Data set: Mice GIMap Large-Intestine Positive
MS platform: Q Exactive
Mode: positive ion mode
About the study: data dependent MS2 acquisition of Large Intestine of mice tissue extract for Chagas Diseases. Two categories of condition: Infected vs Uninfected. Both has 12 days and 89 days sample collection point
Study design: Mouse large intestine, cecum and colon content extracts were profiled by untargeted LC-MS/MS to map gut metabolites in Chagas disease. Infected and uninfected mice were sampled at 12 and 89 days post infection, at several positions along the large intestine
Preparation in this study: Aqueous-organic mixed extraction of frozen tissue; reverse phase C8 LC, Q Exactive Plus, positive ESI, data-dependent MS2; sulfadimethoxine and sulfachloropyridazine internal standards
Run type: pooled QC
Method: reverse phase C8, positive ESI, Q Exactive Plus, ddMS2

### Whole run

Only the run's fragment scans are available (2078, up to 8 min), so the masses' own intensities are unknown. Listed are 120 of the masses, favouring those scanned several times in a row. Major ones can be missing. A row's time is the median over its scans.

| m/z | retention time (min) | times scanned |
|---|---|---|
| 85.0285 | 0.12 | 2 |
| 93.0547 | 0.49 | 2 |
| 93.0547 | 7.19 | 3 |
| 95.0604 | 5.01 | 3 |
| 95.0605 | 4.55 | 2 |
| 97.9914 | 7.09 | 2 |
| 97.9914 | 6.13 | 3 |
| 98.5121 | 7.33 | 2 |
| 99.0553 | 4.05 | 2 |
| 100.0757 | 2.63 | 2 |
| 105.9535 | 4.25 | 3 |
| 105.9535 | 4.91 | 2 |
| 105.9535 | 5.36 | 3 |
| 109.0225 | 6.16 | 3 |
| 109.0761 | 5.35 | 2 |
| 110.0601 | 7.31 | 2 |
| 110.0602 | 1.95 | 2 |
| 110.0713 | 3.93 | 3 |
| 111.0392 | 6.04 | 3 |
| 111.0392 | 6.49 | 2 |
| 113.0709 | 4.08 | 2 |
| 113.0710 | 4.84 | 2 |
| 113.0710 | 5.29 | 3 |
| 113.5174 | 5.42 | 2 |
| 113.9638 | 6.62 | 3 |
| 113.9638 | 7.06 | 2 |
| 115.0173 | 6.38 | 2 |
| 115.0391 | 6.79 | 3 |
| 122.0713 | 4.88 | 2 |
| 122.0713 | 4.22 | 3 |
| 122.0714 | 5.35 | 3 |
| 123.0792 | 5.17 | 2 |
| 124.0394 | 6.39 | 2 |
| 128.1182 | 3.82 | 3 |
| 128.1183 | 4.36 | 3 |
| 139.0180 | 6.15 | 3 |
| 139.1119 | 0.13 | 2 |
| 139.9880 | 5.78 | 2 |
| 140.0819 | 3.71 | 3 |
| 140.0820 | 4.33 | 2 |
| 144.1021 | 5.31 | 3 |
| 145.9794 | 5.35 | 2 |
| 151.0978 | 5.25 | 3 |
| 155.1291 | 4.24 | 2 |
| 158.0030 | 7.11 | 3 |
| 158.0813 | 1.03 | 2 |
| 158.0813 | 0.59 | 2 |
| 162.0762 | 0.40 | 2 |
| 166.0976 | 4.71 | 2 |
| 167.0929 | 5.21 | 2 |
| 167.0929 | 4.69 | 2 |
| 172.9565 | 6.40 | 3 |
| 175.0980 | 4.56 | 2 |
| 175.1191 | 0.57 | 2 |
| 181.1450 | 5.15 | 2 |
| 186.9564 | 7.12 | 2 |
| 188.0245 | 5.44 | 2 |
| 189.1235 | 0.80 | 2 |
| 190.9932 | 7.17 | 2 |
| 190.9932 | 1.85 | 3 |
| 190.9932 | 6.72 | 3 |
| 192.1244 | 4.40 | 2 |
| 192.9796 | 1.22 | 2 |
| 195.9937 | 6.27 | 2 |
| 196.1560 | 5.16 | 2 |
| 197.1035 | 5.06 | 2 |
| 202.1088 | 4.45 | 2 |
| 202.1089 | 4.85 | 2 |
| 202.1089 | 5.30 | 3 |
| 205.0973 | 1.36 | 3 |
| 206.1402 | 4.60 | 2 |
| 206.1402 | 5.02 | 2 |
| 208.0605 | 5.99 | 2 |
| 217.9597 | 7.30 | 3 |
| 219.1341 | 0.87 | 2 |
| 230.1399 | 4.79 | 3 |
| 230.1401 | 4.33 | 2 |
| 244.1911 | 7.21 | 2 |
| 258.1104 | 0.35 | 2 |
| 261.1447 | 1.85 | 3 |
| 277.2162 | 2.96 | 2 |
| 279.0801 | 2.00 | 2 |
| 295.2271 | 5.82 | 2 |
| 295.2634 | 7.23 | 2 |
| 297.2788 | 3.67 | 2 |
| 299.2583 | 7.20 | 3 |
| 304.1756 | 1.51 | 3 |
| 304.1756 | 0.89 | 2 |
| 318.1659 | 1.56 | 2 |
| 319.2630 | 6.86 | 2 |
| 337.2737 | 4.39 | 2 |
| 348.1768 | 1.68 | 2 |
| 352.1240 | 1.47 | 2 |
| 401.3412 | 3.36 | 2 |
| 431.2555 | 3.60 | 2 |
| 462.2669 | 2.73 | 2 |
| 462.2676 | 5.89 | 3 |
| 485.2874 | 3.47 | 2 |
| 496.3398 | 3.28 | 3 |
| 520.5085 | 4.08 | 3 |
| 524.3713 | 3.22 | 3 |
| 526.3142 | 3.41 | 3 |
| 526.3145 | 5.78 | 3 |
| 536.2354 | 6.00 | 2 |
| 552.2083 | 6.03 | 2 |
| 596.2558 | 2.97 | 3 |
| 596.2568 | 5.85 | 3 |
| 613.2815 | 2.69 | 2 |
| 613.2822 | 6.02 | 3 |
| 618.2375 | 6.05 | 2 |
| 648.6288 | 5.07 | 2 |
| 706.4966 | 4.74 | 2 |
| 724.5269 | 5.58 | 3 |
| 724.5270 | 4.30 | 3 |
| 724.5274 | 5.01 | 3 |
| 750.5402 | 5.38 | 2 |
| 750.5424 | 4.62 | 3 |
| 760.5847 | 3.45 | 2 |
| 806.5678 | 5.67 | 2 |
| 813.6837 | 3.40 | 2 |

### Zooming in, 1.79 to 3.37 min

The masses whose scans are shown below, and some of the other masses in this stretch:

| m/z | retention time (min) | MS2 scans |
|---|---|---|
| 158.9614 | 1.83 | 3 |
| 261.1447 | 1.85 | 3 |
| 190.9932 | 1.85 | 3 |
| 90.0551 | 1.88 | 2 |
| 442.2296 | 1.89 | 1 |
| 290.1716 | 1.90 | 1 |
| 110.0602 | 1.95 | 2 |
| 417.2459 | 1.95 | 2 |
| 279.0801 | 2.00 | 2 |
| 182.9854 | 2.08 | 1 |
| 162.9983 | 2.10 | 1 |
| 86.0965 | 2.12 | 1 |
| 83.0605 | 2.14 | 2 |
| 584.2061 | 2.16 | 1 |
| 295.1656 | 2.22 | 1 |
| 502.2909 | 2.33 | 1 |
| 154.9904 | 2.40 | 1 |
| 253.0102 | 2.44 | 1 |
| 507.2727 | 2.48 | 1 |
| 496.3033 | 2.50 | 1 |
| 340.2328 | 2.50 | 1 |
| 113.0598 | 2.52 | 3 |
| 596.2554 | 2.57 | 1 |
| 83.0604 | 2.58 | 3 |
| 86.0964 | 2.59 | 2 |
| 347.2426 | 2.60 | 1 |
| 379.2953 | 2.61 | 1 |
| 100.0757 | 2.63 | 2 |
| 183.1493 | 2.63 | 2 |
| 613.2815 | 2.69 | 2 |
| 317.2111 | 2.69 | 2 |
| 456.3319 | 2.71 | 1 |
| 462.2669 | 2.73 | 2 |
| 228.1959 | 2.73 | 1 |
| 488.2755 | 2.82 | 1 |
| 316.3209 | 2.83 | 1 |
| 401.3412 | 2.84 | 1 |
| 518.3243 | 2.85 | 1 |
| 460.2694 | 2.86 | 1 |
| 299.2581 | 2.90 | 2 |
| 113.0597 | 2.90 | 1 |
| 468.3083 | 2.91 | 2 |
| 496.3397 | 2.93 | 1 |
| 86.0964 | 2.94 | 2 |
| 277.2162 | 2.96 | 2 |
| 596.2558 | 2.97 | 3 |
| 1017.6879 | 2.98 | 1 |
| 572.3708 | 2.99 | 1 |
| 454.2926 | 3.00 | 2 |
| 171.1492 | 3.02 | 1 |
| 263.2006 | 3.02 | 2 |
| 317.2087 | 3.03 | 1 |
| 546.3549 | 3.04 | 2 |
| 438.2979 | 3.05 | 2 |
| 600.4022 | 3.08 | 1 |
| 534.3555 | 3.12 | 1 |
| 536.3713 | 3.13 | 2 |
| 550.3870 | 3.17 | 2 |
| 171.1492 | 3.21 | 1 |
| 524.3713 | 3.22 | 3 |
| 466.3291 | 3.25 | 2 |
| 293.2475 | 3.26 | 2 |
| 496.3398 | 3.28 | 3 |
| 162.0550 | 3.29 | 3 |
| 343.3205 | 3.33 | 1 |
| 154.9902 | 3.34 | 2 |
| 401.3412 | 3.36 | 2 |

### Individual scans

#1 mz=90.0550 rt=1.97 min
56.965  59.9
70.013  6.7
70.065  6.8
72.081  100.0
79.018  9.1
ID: Composition C3H8NO2+; not identified further. Some main peaks are unassigned, so the spectrum may be mixed.

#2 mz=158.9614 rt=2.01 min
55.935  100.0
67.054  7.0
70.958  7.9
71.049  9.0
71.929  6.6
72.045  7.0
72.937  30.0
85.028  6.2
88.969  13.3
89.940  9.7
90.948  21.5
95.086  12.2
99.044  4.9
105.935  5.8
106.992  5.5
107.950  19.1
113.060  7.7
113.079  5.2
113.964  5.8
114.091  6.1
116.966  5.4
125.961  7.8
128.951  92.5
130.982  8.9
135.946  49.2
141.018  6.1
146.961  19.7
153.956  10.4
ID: Reads as salt cluster ion.

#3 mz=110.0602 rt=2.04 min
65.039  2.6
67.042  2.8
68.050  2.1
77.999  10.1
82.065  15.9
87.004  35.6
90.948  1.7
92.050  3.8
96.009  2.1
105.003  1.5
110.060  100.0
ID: Best ion formula, uncertain: C6H8NO+. Possibly formed in the source.

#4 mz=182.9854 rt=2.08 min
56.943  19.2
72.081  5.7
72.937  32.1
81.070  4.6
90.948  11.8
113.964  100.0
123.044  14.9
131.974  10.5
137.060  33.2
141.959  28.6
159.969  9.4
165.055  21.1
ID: Reads as inorganic or metal-containing ion.

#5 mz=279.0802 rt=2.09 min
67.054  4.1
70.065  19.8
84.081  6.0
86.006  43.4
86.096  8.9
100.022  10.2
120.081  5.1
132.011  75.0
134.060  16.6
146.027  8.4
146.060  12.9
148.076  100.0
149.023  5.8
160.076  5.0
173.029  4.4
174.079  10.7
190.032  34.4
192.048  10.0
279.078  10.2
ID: [M+H]+ of C13H14N2O3S, probably O=C(O)C1CSC(Cc2c[nH]c3ccc(O)cc23)N1. Likely class: Carboxylic acids and derivatives.
Chance of each structure for C13H14N2O3S [M+H]+: O=C(O)C1CSC(Cc2c[nH]c3ccc(O)cc23)N1, p=0.71; not listed, p=0.29
Fragment ions: 279.078 = C13H15N2O3S+ precursor; 192.048 = C10H10NOS+ (loss of C3H5NO2); 190.032 = C10H8NOS+ (loss of C3H7NO2); 174.079 = C10H10N2O+•; 160.076 = C10H10NO+; 149.023 = C8H5O3+; 148.076 = C9H10NO+ (piece *Cc1c[nH]c2ccc(O)cc12); 146.060 = C9H8NO+ (piece *Cc1c[nH]c2ccc(O)cc12); 146.027 = C5H8NO2S+ (piece *CC1NC(C(=O)O)CS1); 134.060 = C8H8NO+ (piece *c1c[nH]c2ccc(O)cc12); 132.011 = C4H6NO2S+ (piece *C1NC(C(=O)O)CS1); 120.081 = C8H10N+; 100.022 = C4H6NS+; 86.006 = C3H4NS+; 84.081 = C5H10N+; 70.065 = C4H8N+; 67.054 = C5H7+

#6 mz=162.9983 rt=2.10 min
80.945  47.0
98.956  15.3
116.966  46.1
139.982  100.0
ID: Reads as inorganic or metal-containing ion. A better scan would help confirm this.

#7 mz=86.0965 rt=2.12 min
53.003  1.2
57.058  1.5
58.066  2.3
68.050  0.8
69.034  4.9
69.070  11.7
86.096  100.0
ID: Likely formula C5H11N ([M+H]+, ion C5H12N+).
Chance of each structure for C5H11N [M+H]+: pentan-2-imine, CCCC(C)=N, p=0.11; Piperidine, C1CCNCC1, p=0.10; not listed, p=0.79
Fragment ions: 86.096 = C5H12N+ precursor; 69.070 = C5H9+ (loss of NH3); 58.066 = C3H8N+ (loss of C2H4)

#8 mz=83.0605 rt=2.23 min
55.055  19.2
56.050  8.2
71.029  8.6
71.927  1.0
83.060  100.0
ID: Likely formula C4H6N2 ([M+H]+, ion C4H7N2+).

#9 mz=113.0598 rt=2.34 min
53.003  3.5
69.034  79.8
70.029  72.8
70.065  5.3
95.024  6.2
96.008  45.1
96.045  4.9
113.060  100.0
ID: Composition C6H9O2+; not identified further.

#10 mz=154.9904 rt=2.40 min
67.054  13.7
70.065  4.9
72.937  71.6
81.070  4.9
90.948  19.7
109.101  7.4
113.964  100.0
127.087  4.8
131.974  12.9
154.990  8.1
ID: Likely iron adduct ion: FeC4H7N2O+.

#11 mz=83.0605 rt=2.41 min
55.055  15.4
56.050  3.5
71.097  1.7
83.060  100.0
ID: Likely formula C4H6N2 ([M+H]+, ion C4H7N2+).

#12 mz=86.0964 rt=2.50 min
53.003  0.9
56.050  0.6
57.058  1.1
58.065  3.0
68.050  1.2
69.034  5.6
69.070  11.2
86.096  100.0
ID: Likely formula C5H11N ([M+H]+, ion C5H12N+).
Chance of each structure for C5H11N [M+H]+: pentan-2-imine, CCCC(C)=N, p=0.11; Piperidine, C1CCNCC1, p=0.10; not listed, p=0.79
Fragment ions: 86.096 = C5H12N+ precursor; 69.070 = C5H9+ (loss of NH3); 58.065 = C3H8N+ (loss of C2H4); 56.050 = C3H6N+ (loss of C2H6)

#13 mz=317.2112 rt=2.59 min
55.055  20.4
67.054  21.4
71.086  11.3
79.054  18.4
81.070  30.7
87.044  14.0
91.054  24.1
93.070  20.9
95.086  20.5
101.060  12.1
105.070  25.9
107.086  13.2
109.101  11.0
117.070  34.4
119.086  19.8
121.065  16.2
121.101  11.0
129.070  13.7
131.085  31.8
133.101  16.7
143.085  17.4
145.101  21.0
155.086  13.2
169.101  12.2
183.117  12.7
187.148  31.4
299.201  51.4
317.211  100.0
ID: Precursor loses H2O to 299.201. Small ions: 169.101 C13H13+, 155.086 C12H11+, 145.101 C11H13+, 143.085 C11H11+, 133.101 C10H13+, 131.085 C10H11+, 129.070 C10H9+, 121.101 C9H13+, 121.065 C8H9O+, 119.086 C9H11+, 117.070 C9H9+, 109.101 C8H13+, 107.086 C8H11+, 105.070 C8H9+, 101.060 C5H9O2+, 95.086 C7H11+, 93.070 C7H9+, 91.054 C7H7+, 87.044 C4H7O2+, 81.070 C6H9+, 79.054 C6H7+, 71.086 C5H11+, 67.054 C5H7+, 55.055 C4H7+.

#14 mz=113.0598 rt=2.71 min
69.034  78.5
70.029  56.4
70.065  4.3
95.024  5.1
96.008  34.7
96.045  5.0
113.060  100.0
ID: Composition C6H9O2+; not identified further.

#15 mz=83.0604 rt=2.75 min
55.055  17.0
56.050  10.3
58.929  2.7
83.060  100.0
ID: Composition C4H7N2+; not identified further. A better scan would help confirm this.

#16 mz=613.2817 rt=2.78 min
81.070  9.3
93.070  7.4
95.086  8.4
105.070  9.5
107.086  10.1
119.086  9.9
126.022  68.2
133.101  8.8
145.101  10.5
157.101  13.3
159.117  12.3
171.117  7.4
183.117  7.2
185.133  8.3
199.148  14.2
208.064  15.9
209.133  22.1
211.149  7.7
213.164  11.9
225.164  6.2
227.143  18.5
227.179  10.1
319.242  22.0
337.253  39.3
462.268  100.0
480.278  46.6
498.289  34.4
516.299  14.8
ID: Composition C26H49N2O10S2+; not identified further. Likely class: Steroids and steroid derivatives.
Fragment ions: 516.299 = C26H46NO7S+ (loss of H3NO3S); 227.179 = C17H23+; 227.143 = C16H19O+; 225.164 = C17H21+; 213.164 = C16H21+; 211.149 = C16H19+; 208.064 = C7H14NO4S+; 199.148 = C15H19+; 185.133 = C14H17+; 183.117 = C14H15+; 171.117 = C13H15+; 159.117 = C12H15+; 157.101 = C12H13+; 145.101 = C11H13+; 133.101 = C10H13+; 126.022 = C2H8NO3S+; 119.086 = C9H11+; 107.086 = C8H11+; 105.070 = C8H9+; 95.086 = C7H11+; 93.070 = C7H9+; 81.070 = C6H9+

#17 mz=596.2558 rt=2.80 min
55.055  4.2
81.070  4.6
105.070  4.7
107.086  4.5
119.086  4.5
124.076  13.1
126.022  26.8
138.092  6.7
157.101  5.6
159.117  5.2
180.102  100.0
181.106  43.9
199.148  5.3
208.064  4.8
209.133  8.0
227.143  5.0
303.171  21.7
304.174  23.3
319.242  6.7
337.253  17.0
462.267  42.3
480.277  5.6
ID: Tentatively 3-Sulfocholyltaurine, CC(CCC(=O)NCCS(=O)(=O)O)C1CCC2C3C(O)CC4CC(OS(=O)(=O)O)CCC4(C)C3CC(O)C12C or a related isomer (C26H45NO10S2, [M+H]+). Likely class: Steroids and steroid derivatives.
Chance of each structure for C26H45NO10S2 [M+H]+: 3-Sulfocholyltaurine, CC(CCC(=O)NCCS(=O)(=O)O)C1CCC2C3C(O)CC4CC(OS(=O)(=O)O)CCC4(C)C3CC(O)C12C, p=0.16; CC(CCC(=O)NCCS(=O)(=O)O)C1CCC2C3C(OS(=O)(=O)O)CC4CC(O)CCC4(C)C3CC(O)C12C, p=0.10; CC(CCC(=O)NCCS(=O)(=O)O)C1CCC2C3C(OS(=O)(=O)O)C(O)C4CC(O)CCC4(C)C3CCC12C, p=0.04; not listed, p=0.70
Fragment ions: 337.253 = C24H33O+; 319.242 = C24H31+; 304.174 = C18H26NOS+; 227.143 = C16H19O+; 209.133 = C16H17+; 208.064 = C7H14NO4S+; 199.148 = C15H19+; 180.102 = C10H14NO2+; 159.117 = C12H15+; 157.101 = C12H13+; 138.092 = C8H12NO+; 126.022 = C2H8NO3S+; 124.076 = C7H10NO+; 119.086 = C9H11+; 107.086 = C8H11+; 105.070 = C8H9+; 81.070 = C6H9+; 55.055 = C4H7+

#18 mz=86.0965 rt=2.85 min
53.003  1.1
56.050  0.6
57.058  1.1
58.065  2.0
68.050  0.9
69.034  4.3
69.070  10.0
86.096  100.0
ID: Likely formula C5H11N ([M+H]+, ion C5H12N+).
Chance of each structure for C5H11N [M+H]+: pentan-2-imine, CCCC(C)=N, p=0.06; Piperidine, C1CCNCC1, p=0.06; not listed, p=0.88
Fragment ions: 86.096 = C5H12N+ precursor; 69.070 = C5H9+ (loss of NH3); 58.065 = C3H8N+ (loss of C2H4); 56.050 = C3H6N+ (loss of C2H6)

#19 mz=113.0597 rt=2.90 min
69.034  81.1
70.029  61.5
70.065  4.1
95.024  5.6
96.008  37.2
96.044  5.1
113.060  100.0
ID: Composition C6H9O2+; not identified further.

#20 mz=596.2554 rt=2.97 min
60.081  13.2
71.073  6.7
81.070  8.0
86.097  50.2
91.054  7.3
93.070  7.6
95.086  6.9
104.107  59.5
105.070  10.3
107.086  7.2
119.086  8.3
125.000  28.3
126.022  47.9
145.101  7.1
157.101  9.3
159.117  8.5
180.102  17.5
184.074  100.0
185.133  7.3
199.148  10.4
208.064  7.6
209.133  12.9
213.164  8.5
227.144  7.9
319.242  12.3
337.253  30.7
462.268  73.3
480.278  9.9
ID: Small ions: 159.117 C12H15+, 157.101 C12H13+, 145.101 C11H13+, 119.086 C9H11+, 107.086 C8H11+, 105.070 C8H9+, 104.107 C5H14NO+, 95.086 C7H11+, 93.070 C7H9+, 91.054 C7H7+, 86.097 C5H12N+, 81.070 C6H9+, 60.081 C3H10N+.

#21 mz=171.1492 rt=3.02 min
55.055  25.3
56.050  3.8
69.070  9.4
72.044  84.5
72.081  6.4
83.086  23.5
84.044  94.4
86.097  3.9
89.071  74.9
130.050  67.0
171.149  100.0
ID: Likely formula C9H18N2O ([M+H]+, ion C9H19N2O+).
Chance of each structure for C9H18N2O [M+H]+: 3-Cyclohexyl-1,1-dimethylurea, CN(C)C(=O)NC1CCCCC1, p=0.14; not listed, p=0.86
Fragment ions: 171.149 = C9H19N2O+ precursor; 89.071 = C3H9N2O+ (loss of C6H10); 86.097 = C5H12N+ (loss of C4H7NO); 84.044 = C4H6NO+ (loss of C5H13N); 83.086 = C6H11+ (loss of C3H8N2O); 72.081 = C4H10N+ (loss of C5H9NO); 72.044 = C3H6NO+ (loss of C6H13N); 69.070 = C5H9+; 56.050 = C3H6N+; 55.055 = C4H7+

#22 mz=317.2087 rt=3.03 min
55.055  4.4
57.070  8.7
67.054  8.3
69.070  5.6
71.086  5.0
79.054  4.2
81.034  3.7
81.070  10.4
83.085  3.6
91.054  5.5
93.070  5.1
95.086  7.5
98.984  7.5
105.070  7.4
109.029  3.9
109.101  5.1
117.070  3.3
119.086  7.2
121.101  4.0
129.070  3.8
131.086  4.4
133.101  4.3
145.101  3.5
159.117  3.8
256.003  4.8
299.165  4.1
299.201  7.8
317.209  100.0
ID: Small ions: 133.101 C10H13+, 121.101 C9H13+, 119.086 C9H11+, 117.070 C9H9+, 109.101 C8H13+, 109.029 C6H5O2+, 105.070 C8H9+, 95.086 C7H11+, 93.070 C7H9+, 91.054 C7H7+, 83.085 C6H11+, 81.070 C6H9+, 81.034 C5H5O+, 79.054 C6H7+, 71.086 C5H11+, 69.070 C5H9+, 67.054 C5H7+, 57.070 C4H9+, 55.055 C4H7+.

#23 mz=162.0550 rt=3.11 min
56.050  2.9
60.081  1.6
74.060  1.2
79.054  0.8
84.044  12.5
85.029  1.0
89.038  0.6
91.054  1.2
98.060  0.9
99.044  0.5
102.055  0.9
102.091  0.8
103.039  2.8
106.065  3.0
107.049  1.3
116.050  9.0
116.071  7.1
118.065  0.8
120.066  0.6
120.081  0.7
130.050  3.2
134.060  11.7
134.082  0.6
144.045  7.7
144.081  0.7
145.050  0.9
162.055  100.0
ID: Likely formula C9H7NO2 ([M+H]+, ion C9H8NO2+).
Chance of each structure for C9H7NO2 [M+H]+: 2,8-Quinolinediol, O=c1ccc2cccc(O)c2[nH]1, p=0.10; Quinoline-4,8-diol, Oc1ccnc2c(O)cccc12, p=0.10; 3-hydroxy-1H-quinolin-2-one, O=c1[nH]c2ccccc2cc1O, p=0.04; 4,6-Dihydroxyquinoline, O=c1cc[nH]c2ccc(O)cc12, p=0.04; 1,5-isoquinolinediol, O=c1[nH]ccc2c(O)cccc12, p=0.03; not listed, p=0.69
Fragment ions: 162.055 = C9H8NO2+ precursor; 144.045 = C9H6NO+ (loss of H2O); 134.060 = C8H8NO+ (loss of CO); 118.065 = C8H8N+ (loss of CO2); 116.050 = C8H6N+ (loss of CH2O2); 107.049 = C7H7O+ (loss of C2HNO); 106.065 = C7H8N+ (loss of C2O2); 91.054 = C7H7+ (loss of C2HNO2); 89.038 = C7H5+ (loss of C2H3NO2); 85.029 = C4H5O2+ (loss of C5H3N); 79.054 = C6H7+ (loss of C3HNO2)

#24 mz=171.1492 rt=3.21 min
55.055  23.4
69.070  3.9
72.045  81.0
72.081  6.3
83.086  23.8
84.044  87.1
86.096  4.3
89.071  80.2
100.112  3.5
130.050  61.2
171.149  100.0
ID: Likely formula C9H18N2O ([M+H]+, ion C9H19N2O+).
Fragment ions: 171.149 = C9H19N2O+ precursor; 100.112 = C6H14N+ (loss of C3H5NO); 89.071 = C3H9N2O+ (loss of C6H10); 86.096 = C5H12N+ (loss of C4H7NO); 84.044 = C4H6NO+ (loss of C5H13N); 83.086 = C6H11+ (loss of C3H8N2O); 72.081 = C4H10N+ (loss of C5H9NO); 72.045 = C3H6NO+ (loss of C6H13N); 69.070 = C5H9+; 55.055 = C4H7+

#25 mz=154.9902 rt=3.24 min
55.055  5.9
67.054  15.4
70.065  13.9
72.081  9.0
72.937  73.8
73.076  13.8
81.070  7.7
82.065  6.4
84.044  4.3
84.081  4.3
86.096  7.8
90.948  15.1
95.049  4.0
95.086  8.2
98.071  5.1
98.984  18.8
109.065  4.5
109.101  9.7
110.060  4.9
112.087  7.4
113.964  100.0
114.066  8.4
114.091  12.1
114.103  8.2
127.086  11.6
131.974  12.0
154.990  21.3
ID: Likely iron adduct ion: FeC4H7N2O+.

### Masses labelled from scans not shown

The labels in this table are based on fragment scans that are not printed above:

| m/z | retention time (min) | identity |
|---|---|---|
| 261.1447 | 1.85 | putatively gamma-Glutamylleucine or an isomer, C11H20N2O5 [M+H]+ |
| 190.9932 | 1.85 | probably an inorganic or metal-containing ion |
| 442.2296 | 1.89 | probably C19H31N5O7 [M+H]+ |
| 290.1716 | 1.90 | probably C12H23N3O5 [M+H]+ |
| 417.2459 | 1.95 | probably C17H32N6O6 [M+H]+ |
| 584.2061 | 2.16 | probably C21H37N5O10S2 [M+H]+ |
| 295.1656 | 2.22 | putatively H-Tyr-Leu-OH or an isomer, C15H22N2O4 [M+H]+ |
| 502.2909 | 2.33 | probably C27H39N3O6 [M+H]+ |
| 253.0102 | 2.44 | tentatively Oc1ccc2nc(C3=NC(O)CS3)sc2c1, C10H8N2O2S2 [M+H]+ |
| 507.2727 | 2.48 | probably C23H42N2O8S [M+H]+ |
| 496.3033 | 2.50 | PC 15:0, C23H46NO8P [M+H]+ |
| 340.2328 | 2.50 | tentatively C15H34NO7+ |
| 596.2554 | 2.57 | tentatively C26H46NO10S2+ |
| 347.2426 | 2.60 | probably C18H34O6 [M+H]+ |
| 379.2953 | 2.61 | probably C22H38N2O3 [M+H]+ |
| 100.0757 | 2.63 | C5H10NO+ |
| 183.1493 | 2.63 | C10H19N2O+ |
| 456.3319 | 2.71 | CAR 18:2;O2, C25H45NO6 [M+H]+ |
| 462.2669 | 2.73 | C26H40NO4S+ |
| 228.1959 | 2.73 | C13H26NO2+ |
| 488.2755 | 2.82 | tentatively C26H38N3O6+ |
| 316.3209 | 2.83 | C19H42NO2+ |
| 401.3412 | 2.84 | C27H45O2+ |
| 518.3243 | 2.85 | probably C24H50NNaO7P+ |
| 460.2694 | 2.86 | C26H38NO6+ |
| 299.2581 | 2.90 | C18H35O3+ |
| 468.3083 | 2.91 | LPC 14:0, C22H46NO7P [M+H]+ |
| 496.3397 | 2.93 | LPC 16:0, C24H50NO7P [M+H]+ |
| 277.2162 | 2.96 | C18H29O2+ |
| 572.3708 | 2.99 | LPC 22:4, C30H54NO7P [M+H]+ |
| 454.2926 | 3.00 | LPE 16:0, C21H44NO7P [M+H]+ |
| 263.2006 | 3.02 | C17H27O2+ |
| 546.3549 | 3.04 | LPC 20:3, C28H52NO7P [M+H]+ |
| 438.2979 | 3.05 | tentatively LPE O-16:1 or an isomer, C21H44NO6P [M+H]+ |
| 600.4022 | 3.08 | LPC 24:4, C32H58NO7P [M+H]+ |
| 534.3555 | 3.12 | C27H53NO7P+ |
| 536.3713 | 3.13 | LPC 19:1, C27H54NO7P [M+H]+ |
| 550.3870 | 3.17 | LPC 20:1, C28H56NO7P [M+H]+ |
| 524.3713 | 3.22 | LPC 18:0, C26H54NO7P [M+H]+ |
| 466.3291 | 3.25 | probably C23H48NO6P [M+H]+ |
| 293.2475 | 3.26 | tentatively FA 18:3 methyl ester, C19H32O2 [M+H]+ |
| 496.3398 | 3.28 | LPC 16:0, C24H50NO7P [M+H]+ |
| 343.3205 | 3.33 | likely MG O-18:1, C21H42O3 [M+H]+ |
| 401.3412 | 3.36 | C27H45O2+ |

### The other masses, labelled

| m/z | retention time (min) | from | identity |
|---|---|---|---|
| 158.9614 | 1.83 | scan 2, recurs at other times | probably a salt cluster ion (perhaps background, or a peak's tail) |
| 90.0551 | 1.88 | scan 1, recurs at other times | probably C3H8NO2+ (the spectrum may be mixed) (perhaps background, or a peak's tail) |
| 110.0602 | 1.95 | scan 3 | tentatively C6H8NO+ |
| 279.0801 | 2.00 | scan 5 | likely O=C(O)C1CSC(Cc2c[nH]c3ccc(O)cc23)N1, C13H14N2O3S [M+H]+ |
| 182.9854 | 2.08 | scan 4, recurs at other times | probably an inorganic or metal-containing ion (perhaps background, or a peak's tail) |
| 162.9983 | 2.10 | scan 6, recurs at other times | probably an inorganic or metal-containing ion (perhaps background, or a peak's tail) |
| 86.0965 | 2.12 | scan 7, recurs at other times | probably C5H11N [M+H]+ (perhaps background, or a peak's tail) |
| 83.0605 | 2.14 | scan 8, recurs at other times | probably C4H6N2 [M+H]+ (perhaps background, or a peak's tail) |
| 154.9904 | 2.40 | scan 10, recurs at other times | probably an iron adduct ion (perhaps background, or a peak's tail) |
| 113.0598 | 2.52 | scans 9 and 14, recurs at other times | probably C6H9O2+ (perhaps background, or a peak's tail) |
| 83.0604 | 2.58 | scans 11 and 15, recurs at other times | probably C4H6N2 [M+H]+ (perhaps background, or a peak's tail) |
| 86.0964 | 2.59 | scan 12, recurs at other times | probably C5H11N [M+H]+ (perhaps background, or a peak's tail) |
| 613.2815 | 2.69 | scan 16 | C26H49N2O10S2+ |
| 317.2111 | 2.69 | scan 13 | unlabelled |
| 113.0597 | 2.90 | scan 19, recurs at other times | probably C6H9O2+ (perhaps background, or a peak's tail) |
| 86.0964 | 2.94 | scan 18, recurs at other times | probably C5H11N [M+H]+ (perhaps background, or a peak's tail) |
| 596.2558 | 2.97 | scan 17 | tentatively 3-Sulfocholyltaurine or an isomer, C26H45NO10S2 [M+H]+ |
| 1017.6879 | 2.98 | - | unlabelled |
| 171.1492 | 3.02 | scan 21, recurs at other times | probably C9H18N2O [M+H]+ (perhaps background, or a peak's tail) |
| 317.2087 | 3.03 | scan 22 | unlabelled |
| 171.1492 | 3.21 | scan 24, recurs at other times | probably C9H18N2O [M+H]+ (perhaps background, or a peak's tail) |
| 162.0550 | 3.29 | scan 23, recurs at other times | probably C9H7NO2 [M+H]+ (perhaps background, or a peak's tail) |
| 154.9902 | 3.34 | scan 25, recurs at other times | probably an iron adduct ion (perhaps background, or a peak's tail) |